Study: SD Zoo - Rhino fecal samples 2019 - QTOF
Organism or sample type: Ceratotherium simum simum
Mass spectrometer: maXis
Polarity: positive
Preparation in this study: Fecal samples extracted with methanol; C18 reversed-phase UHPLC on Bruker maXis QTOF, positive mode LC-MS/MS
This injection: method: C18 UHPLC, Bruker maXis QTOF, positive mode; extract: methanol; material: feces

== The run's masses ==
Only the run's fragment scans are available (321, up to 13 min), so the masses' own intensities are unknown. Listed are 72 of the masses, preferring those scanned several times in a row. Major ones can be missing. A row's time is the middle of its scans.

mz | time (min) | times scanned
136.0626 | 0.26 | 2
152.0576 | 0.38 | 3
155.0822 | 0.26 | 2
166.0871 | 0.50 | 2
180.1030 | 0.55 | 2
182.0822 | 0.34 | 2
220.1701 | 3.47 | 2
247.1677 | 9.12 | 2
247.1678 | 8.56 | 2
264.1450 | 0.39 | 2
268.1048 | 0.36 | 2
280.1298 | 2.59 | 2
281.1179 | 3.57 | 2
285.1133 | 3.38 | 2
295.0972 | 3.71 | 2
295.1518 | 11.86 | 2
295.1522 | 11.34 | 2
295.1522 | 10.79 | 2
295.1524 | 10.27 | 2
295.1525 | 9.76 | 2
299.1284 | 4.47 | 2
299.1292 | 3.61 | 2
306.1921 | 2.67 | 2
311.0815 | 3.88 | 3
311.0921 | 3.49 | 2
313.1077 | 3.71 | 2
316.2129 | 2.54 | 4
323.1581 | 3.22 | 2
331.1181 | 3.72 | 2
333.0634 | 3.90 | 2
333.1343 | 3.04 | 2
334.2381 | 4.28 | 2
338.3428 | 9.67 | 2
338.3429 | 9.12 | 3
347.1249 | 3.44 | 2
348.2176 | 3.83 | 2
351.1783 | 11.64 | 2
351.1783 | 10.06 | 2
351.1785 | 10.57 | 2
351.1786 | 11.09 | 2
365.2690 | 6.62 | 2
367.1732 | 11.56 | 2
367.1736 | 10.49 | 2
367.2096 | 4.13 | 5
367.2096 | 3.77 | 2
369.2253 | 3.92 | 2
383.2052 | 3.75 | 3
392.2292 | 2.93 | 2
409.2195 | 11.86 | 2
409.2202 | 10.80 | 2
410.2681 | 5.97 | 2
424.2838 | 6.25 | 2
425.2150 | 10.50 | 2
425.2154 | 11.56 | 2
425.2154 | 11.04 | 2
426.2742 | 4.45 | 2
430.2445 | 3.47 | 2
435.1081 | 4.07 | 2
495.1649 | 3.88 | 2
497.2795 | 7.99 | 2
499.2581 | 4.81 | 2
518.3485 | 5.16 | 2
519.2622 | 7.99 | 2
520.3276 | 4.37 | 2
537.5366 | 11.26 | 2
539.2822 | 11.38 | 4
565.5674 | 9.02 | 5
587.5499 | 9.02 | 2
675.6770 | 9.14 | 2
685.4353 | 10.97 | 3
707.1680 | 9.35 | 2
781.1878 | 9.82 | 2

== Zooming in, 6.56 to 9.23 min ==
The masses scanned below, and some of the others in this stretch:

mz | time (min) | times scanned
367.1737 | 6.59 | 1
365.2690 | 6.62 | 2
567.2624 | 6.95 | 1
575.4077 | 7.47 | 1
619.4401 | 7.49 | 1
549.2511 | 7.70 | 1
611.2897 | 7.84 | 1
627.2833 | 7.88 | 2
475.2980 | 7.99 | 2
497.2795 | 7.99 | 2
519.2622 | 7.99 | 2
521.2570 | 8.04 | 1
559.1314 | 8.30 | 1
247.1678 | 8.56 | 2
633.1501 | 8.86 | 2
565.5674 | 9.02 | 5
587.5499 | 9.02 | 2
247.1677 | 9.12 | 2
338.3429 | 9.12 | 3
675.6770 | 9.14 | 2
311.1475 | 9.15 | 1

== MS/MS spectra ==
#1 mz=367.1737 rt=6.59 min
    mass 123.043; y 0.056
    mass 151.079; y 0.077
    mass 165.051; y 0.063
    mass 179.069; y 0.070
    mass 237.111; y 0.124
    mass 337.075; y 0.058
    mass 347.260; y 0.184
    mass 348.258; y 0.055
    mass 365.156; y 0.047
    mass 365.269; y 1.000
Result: Tentative composition C17H28NaO7+. This spectrum alone may not be enough to confirm it. Much of the strong signal is not assigned to this ion.

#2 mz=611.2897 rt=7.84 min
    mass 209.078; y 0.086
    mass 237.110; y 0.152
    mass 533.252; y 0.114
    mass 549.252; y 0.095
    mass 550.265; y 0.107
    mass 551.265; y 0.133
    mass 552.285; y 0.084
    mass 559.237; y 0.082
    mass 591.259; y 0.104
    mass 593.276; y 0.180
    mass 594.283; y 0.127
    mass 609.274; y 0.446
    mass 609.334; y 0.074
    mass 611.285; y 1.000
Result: Tentative composition C35H39N4O6+. Estimated probability 0.77. Likely class: Tetrapyrroles and derivatives.
Candidates for C35H38N4O6 [M+H]+, with the chance of each: 0.10 C=Cc1c2[nH]c(c1C)C=c1[nH]c(c(CCC(=O)O)c1C)=Cc1[nH]c(c(C)c1CCC(=O)O)C=c1[nH]c(c(C)c1CCC(=O)O)=C2 | 0.90 something else

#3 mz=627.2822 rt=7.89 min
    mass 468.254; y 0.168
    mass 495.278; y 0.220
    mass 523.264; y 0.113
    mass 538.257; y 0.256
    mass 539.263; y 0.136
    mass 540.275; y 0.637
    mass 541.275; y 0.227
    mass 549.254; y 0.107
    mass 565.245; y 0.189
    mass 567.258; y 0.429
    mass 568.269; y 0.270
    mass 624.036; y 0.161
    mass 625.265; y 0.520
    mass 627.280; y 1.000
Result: Tentative composition C35H39N4O7+. Estimated probability 0.51.
Candidates for C35H38N4O7 [M+H]+, with the chance of each: 0.23 CCC1c2cc3[nH]c4c(c3C)C(=O)C(O)(C(=O)OC)c4c3nc(cc4[nH]c(cc(n2)C1C)c(C(C)=O)c4C)C(C)C3CCC(=O)O | 0.77 something else

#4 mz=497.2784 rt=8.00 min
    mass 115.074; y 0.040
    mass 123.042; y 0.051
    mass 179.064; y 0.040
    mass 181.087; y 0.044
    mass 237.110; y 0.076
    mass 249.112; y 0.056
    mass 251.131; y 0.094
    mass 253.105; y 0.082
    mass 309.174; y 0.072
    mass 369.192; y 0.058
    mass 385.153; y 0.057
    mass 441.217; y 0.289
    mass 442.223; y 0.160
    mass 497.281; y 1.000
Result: Tentatively Cc1c(C)c(S(=O)(=O)NC(N)=NCCCC(N)C(=O)OC(C)(C)C)c(C)c2c1OC(C)(C)CC2 (C24H40N4O5S, [M+H]+). A better scan would help confirm this. Estimated probability 0.53.
Candidates for C24H40N4O5S [M+H]+, with the chance of each: 0.53 Cc1c(C)c(S(=O)(=O)NC(N)=NCCCC(N)C(=O)OC(C)(C)C)c(C)c2c1OC(C)(C)CC2 | 0.47 something else

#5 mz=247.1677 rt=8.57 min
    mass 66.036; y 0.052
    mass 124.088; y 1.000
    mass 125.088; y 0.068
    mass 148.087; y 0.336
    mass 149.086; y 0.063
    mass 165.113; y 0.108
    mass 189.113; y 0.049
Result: Fragments: 148.087 C8H10N3+, 124.088 C6H10N3+. Tentative composition C12H19N6+. Estimated probability 0.74.

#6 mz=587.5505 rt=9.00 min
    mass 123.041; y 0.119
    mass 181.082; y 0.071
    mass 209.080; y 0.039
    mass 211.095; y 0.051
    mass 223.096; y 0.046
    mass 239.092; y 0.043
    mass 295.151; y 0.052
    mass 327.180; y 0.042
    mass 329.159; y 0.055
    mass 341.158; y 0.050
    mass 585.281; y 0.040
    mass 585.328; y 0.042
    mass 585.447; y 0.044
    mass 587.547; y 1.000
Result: Tentative composition C36H72N2NaO2+. This ion alone may not settle the call.

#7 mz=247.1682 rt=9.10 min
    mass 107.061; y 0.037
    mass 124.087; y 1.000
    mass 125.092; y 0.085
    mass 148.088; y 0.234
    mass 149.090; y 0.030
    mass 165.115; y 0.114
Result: Tentative composition C12H19N6+. Estimated probability 0.74.

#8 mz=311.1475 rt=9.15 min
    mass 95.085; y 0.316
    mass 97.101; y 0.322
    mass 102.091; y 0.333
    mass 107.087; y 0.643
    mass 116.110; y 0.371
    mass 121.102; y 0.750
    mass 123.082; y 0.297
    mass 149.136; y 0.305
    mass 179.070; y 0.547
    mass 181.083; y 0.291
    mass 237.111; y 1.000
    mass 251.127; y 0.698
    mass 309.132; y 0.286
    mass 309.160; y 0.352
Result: Peaks explained: 237.111 C11H18NaO4+, 179.070 C8H12NaO3+, 123.082 C8H11O+, 121.102 C9H13+, 107.087 C8H11+, 97.101 C7H13+. Tentative composition C14H24NaO6+. Estimated probability 0.55.

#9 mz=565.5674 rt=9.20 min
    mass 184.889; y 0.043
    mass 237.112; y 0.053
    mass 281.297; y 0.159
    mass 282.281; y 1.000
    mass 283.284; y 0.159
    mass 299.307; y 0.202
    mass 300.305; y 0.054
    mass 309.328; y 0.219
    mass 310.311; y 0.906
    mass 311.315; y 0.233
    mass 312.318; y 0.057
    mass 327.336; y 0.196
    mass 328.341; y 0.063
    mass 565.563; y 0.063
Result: Assigned product ions: 327.336 C20H43N2O+, 310.311 C20H40NO+, 309.328 C20H41N2+, 299.307 C18H39N2O+, 282.281 C18H36NO+, 281.297 C18H37N2+. [M+H]+ of C36H72N2O2; probably N-[2-(hexadecanoylamino)ethyl]octadecanamide, CCCCCCCCCCCCCCCCCC(=O)NCCNC(=O)CCCCCCCCCCCCCCC or a near isomer. Estimated probability 0.72.

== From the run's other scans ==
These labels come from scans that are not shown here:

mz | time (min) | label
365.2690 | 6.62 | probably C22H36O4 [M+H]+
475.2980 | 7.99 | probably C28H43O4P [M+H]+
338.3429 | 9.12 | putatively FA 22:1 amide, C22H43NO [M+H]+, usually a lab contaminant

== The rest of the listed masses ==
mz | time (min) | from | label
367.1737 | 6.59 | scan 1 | tentatively C17H28NaO7+ (the spectrum may be mixed)
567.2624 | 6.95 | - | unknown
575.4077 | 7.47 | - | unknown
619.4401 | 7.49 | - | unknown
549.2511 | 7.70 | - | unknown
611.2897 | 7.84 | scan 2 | tentatively C35H39N4O6+
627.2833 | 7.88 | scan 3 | tentatively C35H39N4O7+
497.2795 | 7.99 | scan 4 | tentatively Cc1c(C)c(S(=O)(=O)NC(N)=NCCCC(N)C(=O)OC(C)(C)C)c(C)c2c1OC(C)(C)CC2, C24H40N4O5S [M+H]+
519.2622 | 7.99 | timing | probably [M+Na]+ of the molecule that gives 497.2795 (C24H40N4O5S)
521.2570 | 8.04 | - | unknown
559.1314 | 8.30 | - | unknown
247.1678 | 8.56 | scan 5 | tentatively C12H19N6+
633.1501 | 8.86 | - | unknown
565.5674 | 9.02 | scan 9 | likely N-[2-(hexadecanoylamino)ethyl]octadecanamide or an isomer, C36H72N2O2 [M+H]+, usually a lab contaminant
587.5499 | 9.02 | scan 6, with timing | probably [M+Na]+ of the molecule that gives 565.5674 (likely N-[2-(hexadecanoylamino)ethyl]octadecanamide or an isomer), usually a lab contaminant
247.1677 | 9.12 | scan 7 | tentatively C12H19N6+
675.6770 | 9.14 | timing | probably [2M+H]+ of the molecule that gives 338.3429 (putatively FA 22:1 amide), usually a lab contaminant
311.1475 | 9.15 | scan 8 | tentatively C14H24NaO6+

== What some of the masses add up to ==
- At 7.99 min, 2 masses probably come from one molecule, tentatively Cc1c(C)c(S(=O)(=O)NC(N)=NCCCC(N)C(=O)OC(C)(C)C)c(C)c2c1OC(C)(C)CC2 (C24H40N4O5S): 497.2795 [M+H]+ and 519.2622 [M+Na]+.
- At 9.02 min, 2 masses probably come from one molecule, likely N-[2-(hexadecanoylamino)ethyl]octadecanamide or an isomer (C36H72N2O2), usually a lab contaminant: 565.5674 [M+H]+ and 587.5499 [M+Na]+.
- At 9.12 min, 2 masses probably come from one molecule, putatively FA 22:1 amide (C22H43NO), usually a lab contaminant: 338.3429 [M+H]+ and 675.6770 [2M+H]+.